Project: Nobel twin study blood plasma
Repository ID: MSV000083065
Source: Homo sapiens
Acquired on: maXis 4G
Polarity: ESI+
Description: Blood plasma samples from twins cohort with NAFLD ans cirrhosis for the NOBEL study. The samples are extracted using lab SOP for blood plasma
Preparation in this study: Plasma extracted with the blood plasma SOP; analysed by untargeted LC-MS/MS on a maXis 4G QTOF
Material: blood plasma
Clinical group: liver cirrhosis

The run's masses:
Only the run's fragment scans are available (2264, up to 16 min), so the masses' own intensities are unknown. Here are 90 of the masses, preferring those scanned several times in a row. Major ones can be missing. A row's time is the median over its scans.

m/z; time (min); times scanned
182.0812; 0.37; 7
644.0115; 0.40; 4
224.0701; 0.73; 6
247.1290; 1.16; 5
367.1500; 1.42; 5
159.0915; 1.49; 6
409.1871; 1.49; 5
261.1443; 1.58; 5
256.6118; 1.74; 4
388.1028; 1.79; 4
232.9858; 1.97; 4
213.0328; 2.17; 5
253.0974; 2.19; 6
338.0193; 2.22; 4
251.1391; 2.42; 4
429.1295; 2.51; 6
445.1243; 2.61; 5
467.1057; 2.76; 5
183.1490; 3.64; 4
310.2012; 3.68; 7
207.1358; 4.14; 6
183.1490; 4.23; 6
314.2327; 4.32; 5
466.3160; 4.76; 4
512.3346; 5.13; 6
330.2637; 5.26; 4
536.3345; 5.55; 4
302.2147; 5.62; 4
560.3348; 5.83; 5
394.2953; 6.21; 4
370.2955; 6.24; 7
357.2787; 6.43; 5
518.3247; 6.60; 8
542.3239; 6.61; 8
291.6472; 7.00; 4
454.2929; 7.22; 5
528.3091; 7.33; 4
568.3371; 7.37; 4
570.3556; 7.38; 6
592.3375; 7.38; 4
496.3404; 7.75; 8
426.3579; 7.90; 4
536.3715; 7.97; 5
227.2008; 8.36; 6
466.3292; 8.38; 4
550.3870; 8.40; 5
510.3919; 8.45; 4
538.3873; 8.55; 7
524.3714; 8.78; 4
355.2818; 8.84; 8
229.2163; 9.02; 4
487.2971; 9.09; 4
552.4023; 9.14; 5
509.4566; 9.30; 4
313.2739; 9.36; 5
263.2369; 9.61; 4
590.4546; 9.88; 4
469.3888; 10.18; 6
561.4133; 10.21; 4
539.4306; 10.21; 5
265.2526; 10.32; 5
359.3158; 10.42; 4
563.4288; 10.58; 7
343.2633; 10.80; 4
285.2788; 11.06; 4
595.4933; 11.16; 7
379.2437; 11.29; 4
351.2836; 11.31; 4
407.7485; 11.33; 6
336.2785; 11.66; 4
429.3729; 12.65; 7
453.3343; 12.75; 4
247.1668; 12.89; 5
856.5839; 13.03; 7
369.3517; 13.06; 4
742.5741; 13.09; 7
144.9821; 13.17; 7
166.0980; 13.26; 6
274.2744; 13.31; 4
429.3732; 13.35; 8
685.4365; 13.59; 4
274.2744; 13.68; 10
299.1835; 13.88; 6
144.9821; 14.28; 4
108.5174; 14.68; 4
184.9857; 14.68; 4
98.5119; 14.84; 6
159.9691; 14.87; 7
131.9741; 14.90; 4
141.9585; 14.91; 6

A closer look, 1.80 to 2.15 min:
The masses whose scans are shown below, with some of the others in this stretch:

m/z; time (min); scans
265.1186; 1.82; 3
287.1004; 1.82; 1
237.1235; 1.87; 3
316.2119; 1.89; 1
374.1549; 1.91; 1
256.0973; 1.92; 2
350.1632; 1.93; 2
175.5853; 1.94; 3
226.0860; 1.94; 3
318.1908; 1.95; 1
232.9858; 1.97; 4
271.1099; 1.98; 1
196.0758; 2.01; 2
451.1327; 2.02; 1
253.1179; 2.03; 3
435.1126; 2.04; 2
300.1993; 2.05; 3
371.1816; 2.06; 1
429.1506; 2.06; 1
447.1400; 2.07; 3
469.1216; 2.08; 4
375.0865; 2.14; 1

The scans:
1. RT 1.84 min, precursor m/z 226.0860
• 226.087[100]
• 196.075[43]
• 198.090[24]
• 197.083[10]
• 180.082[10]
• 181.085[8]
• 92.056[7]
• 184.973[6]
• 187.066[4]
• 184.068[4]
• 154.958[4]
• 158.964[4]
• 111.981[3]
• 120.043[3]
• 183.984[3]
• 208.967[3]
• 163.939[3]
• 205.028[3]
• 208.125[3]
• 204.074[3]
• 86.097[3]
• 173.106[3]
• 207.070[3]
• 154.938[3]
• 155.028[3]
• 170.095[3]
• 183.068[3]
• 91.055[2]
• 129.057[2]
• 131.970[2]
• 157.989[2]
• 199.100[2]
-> Ion C14H12NO2+, likely [M+H]+ of C14H11NO2; structure open. Estimated probability 0.76.
Assigned peaks:
- 91.055: C7H7+
- 170.095: C12H12N+ (C2O2 lost)
- 196.075: C13H10NO+ (CH2O lost)
- 197.083: C13H11NO+•
- 198.090: C13H12NO+ (CO lost)
- 226.087: C14H12NO2+ precursor

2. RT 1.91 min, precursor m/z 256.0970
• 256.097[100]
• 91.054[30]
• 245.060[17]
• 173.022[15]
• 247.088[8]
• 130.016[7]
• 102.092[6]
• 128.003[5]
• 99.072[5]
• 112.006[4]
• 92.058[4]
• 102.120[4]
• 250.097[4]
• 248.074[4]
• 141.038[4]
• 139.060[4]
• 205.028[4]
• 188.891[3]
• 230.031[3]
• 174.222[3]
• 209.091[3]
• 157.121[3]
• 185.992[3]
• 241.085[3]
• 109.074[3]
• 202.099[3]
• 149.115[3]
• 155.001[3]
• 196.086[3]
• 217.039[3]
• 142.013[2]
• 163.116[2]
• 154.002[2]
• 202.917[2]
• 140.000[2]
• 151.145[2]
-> Tentative composition C15H14NO3+.

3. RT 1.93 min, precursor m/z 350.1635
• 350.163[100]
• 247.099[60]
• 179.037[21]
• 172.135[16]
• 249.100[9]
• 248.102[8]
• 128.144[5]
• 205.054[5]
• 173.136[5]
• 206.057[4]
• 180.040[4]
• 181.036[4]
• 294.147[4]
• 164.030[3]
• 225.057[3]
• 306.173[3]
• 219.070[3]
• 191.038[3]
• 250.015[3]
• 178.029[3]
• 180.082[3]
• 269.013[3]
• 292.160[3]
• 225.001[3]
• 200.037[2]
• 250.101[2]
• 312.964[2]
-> Ion C18H25ClN3O2+, likely [M+H]+ of C18H24ClN3O2; structure open. This scan alone may not settle the call. Estimated probability 0.81.
Possible structures for C18H24ClN3O2 [M+H]+ (probability):
- CCN(CCCC(C)Nc1ccnc2cccc(Cl)c12)CC(=O)O (in silico), p=0.07
- CC(=O)OCCNCCCC(C)Nc1ccnc2cc(Cl)ccc12 (in silico), p=0.05
- CCN(CCCC(C)Nc1ccnc2cc(Cl)ccc12)CC(=O)O (in silico), p=0.03
- other, p=0.85
Assigned peaks:
- 179.037: C9H8ClN2+
- 247.099: C14H16ClN2+
- 306.173: C17H25ClN3+ (CO2 lost)
- 350.163: C18H25ClN3O2+ precursor

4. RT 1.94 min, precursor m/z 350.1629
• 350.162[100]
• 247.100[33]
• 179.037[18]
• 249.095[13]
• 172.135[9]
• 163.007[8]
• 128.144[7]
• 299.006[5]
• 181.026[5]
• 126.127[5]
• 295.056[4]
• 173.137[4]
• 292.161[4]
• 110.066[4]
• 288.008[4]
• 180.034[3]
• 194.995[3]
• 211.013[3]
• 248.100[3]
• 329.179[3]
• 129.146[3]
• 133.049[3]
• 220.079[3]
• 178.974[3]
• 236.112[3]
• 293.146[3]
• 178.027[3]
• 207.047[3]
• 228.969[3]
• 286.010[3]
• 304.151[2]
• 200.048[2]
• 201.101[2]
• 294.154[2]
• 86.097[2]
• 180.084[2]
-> Ion C18H25ClN3O2+, likely [M+H]+ of C18H24ClN3O2; structure open. Estimated probability 0.87.
Possible structures for C18H24ClN3O2 [M+H]+ (probability):
- CCN(CCCC(C)Nc1ccnc2cccc(Cl)c12)CC(=O)O (in silico), p=0.09
- CC(=O)OCCNCCCC(C)Nc1ccnc2cc(Cl)ccc12 (in silico), p=0.06
- CCN(CCCC(C)Nc1ccnc2cc(Cl)ccc12)CC(=O)O (in silico), p=0.04
- other, p=0.81
Assigned peaks:
- 86.097: C5H12N+
- 126.127: C8H16N+
- 128.144: C8H18N+
- 179.037: C9H8ClN2+
- 194.995: C8H4ClN2O2+
- 200.048: C9H11ClNO2+
- 201.101: C12H13N2O+
- 247.100: C14H16ClN2+
- 350.162: C18H25ClN3O2+ precursor

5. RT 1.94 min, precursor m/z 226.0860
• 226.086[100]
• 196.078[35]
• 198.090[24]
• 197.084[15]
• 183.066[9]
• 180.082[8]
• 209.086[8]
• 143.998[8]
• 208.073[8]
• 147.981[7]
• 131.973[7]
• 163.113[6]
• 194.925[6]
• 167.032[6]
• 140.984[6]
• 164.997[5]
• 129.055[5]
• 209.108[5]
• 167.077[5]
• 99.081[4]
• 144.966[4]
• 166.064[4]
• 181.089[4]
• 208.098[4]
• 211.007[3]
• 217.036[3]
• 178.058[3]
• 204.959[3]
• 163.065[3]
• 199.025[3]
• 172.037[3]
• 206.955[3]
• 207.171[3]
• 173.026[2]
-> Tentative composition C14H12NO2+.

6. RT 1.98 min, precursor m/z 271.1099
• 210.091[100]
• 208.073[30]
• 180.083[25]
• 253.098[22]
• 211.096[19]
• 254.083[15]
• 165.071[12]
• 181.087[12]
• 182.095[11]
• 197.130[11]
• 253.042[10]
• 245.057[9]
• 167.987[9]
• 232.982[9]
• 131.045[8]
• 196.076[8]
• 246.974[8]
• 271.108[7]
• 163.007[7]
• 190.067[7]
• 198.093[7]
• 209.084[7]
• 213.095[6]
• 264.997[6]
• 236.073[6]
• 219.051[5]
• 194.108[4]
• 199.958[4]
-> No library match. No confident formula. Losses from the precursor: NH3 to 254.083, H2O to 253.098.

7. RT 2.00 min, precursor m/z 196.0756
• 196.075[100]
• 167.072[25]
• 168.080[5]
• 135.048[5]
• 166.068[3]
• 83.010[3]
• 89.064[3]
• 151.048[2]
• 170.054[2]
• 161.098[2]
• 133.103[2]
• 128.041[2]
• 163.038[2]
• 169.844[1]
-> Ion C13H10NO+, likely [M+H]+ of C13H9NO; structure open. Estimated probability 0.83.
Possible structures (probability):
- Acridone, O=c1c2ccccc2[nH]c2ccccc12 as [M+H]+, p=0.20
- 2-methylindeno[2,1-c]pyridin-2-ium-9-one, C[n+]1ccc2c(c1)C(=O)c1ccccc1-2 as [M]+, p=0.05
- 4H-carbazole-4-carbaldehyde, O=CC1C=CC=C2N=c3ccccc3=C21 as [M+H]+, p=0.03
- other, p=0.72
Assigned peaks:
- 167.072: C12H9N+•
- 168.080: C12H10N+ (CO lost)
- 196.075: C13H10NO+ precursor

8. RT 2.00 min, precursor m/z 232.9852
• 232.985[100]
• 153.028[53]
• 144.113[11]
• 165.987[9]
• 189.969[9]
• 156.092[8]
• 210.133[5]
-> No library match. No confident formula. Losses from the precursor: SO3 to 153.028.

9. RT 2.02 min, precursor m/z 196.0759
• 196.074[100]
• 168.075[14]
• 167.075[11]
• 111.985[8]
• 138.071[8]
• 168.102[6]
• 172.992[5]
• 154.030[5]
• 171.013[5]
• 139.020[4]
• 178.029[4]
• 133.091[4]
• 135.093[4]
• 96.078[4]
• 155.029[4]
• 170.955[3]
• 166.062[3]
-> Ion formula C13H10NO+; adduct and structure open. This scan alone may not settle the call.

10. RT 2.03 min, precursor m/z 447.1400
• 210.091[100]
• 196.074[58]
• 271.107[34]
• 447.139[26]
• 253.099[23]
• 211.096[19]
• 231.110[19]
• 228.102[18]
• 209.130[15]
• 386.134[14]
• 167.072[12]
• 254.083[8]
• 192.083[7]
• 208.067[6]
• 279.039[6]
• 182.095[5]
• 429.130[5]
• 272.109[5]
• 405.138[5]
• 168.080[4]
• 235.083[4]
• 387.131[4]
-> Ion C21H23N2O9+, likely [M+H]+ of C21H22N2O9; structure open. Estimated probability 0.72.
Possible structures for C21H22N2O9 [M+H]+ (probability):
- NC(=O)N1c2ccccc2C(O)C(OC2OC(C(=O)O)C(O)C(O)C2O)c2ccccc21, p=0.50
- other, p=0.50
Assigned peaks:
- 167.072: C12H9N+•
- 168.080: C12H10N+
- 182.095: C13H12N+
- 210.091: C14H12NO+
- 228.102: C14H14NO2+
- 271.107: C15H15N2O3+
- 429.130: C21H21N2O8+ (H2O lost)
- 447.139: C21H23N2O9+ precursor

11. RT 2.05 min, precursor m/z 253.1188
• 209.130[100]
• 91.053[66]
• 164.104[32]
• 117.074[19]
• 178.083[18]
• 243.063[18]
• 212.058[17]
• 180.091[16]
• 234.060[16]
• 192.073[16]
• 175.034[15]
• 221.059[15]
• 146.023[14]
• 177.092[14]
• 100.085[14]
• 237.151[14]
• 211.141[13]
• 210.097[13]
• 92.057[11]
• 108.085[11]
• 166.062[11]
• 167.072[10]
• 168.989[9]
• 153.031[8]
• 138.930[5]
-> Tentative composition C12H17N2O4+.

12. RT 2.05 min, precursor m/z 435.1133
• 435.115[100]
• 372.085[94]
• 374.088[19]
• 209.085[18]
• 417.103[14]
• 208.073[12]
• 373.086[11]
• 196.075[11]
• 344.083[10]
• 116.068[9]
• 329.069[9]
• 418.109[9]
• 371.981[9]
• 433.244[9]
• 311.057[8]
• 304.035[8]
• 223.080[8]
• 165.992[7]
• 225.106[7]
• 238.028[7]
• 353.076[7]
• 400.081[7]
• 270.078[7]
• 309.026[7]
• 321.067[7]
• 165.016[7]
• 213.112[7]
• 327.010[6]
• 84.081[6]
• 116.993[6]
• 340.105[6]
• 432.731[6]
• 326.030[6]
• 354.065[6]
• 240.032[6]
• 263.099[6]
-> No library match. No confident formula. Losses from the precursor: H2O to 417.103. Small ions: 84.081 C5H10N+.

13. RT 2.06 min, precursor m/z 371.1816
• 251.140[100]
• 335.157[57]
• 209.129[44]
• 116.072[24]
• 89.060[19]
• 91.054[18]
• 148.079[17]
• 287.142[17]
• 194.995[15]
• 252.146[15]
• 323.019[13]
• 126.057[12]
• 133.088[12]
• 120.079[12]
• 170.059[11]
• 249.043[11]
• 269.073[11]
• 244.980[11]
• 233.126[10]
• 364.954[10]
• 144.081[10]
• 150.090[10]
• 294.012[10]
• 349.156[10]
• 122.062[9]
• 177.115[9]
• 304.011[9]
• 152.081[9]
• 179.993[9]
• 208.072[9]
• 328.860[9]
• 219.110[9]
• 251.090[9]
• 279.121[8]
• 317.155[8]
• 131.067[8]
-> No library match. No confident formula. Losses from the precursor: C6H10O5 to 209.129. Small ions: 152.081 C7H10N3O+, 144.081 C10H10N+, 91.054 C7H7+, 89.060 C4H9O2+.

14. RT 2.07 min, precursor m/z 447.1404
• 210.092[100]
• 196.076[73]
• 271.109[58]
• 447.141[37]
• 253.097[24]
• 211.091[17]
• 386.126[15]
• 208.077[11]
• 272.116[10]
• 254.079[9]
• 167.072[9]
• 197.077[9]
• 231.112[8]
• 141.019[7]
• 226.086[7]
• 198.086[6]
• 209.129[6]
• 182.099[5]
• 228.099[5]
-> Ion C21H23N2O9+, likely [M+H]+ of C21H22N2O9; structure open. Estimated probability 0.75.
Possible structures for C21H22N2O9 [M+H]+ (probability):
- NC(=O)N1c2ccccc2C(O)C(OC2OC(C(=O)O)C(O)C(O)C2O)c2ccccc21, p=0.50
- other, p=0.50
Assigned peaks:
- 196.076: C13H10NO+
- 209.129: C11H17N2O2+
- 210.092: C14H12NO+
- 211.091: C6H15N2O6+
- 226.086: C14H12NO2+
- 231.112: C13H15N2O2+
- 253.097: C15H13N2O2+
- 272.116: C15H16N2O3+•
- 447.141: C21H23N2O9+ precursor

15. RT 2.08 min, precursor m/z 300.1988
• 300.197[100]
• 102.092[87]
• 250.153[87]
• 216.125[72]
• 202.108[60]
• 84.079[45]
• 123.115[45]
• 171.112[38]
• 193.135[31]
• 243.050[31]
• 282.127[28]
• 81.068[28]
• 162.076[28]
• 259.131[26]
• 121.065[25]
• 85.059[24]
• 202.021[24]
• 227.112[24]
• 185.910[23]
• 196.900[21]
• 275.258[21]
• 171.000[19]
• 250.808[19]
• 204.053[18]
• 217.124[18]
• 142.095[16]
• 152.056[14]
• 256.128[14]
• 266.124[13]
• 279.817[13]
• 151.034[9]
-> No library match. No confident formula. Small ions: 102.092 C5H12NO+.

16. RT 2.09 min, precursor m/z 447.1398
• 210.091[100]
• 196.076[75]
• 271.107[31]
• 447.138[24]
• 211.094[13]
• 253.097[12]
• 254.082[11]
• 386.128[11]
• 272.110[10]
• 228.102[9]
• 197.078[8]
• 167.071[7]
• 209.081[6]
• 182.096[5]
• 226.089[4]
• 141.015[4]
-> Ion C21H23N2O9+, likely [M+H]+ of C21H22N2O9; structure open. Estimated probability 0.75.
Possible structures for C21H22N2O9 [M+H]+ (probability):
- NC(=O)N1c2ccccc2C(O)C(OC2OC(C(=O)O)C(O)C(O)C2O)c2ccccc21, p=0.50
- other, p=0.50
Assigned peaks:
- 182.096: C13H12N+
- 209.081: C11H13O4+
- 210.091: C14H12NO+
- 228.102: C14H14NO2+
- 253.097: C15H13N2O2+
- 254.082: C15H12NO3+
- 271.107: C15H15N2O3+
- 447.138: C21H23N2O9+ precursor

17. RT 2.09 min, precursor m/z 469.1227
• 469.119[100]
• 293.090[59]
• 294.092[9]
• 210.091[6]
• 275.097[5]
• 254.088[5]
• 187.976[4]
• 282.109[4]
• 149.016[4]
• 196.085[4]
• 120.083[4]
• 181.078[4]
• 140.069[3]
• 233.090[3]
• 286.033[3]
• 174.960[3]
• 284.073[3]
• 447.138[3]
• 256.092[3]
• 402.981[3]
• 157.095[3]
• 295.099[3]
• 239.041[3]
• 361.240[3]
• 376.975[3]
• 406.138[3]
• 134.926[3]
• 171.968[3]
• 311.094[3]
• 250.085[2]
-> Comes out with scan 10, and together they fit one molecule, C21H22N2O9, as [M+H]+ there and [M+Na]+ here. That would make the ion C21H22N2NaO9+.
Assigned peaks:
- 157.095: C5H14N2NaO2+
- 210.091: C14H12NO+
- 233.090: C10H14N2NaO3+
- 239.041: C11H8N2NaO3+
- 250.085: C14H13NNaO2+
- 282.109: C15H17NNaO3+
- 284.073: C10H15NNaO7+
- 286.033: C14H8NO6+
- 293.090: C15H14N2NaO3+
- 469.119: C21H22N2NaO9+ precursor

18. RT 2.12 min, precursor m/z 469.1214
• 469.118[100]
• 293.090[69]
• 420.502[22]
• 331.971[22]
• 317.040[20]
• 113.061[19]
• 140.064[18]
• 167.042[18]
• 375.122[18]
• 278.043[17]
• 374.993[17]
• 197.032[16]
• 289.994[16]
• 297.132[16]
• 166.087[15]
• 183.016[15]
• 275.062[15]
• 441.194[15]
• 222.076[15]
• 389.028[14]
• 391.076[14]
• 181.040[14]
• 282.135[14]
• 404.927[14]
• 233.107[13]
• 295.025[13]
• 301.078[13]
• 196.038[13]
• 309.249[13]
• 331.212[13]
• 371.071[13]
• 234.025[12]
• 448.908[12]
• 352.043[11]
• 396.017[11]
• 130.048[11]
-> Comes out with scan 10, and together they fit one molecule, C21H22N2O9, as [M+H]+ there and [M+Na]+ here. The ion is then C21H22N2NaO9+.
Assigned peaks:
- 166.087: C9H12NO2+
- 167.042: C5H8N2NaO3+
- 197.032: C9H6N2NaO2+
- 222.076: C11H12NO4+
- 233.107: C16H13N2+
- 234.025: C7H8NO8+
- 278.043: C14H9NNaO4+
- 282.135: C17H18N2O2+•
- 293.090: C15H14N2NaO3+
- 301.078: C13H14N2NaO5+
- 317.040: C14H9N2O7+
- 391.076: C17H15N2O9+ (C4H7Na lost)
- 469.118: C21H22N2NaO9+ precursor

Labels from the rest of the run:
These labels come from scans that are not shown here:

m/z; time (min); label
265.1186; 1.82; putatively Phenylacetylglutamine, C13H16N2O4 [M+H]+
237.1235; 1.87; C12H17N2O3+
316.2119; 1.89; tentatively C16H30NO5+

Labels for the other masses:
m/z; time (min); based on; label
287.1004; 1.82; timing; probably [M+Na]+ of the molecule that gives 265.1186 (putatively Phenylacetylglutamine)
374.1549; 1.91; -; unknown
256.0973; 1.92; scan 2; tentatively C15H14NO3+
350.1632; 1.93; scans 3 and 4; probably C18H24ClN3O2 [M+H]+
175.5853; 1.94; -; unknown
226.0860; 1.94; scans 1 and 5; probably C14H11NO2 [M+H]+
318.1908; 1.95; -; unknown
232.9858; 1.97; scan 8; unknown
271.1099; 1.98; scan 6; unknown
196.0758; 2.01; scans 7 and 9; probably C13H9NO [M+H]+
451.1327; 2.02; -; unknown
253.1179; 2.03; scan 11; tentatively C12H17N2O4+
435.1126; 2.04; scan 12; unknown
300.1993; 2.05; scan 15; unknown
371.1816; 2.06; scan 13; unknown
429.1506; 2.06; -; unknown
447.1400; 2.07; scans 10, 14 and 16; probably C21H22N2O9 [M+H]+
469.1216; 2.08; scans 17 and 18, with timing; probably [M+Na]+ of the molecule that gives 447.1400 (C21H22N2O9)
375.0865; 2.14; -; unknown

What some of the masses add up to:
- At 1.82 min, 2 masses probably come from one molecule, putatively Phenylacetylglutamine (C13H16N2O4): 265.1186 [M+H]+ and 287.1004 [M+Na]+.
- At 2.07 min, 2 masses probably come from one molecule, C21H22N2O9: 447.1400 [M+H]+ and 469.1216 [M+Na]+.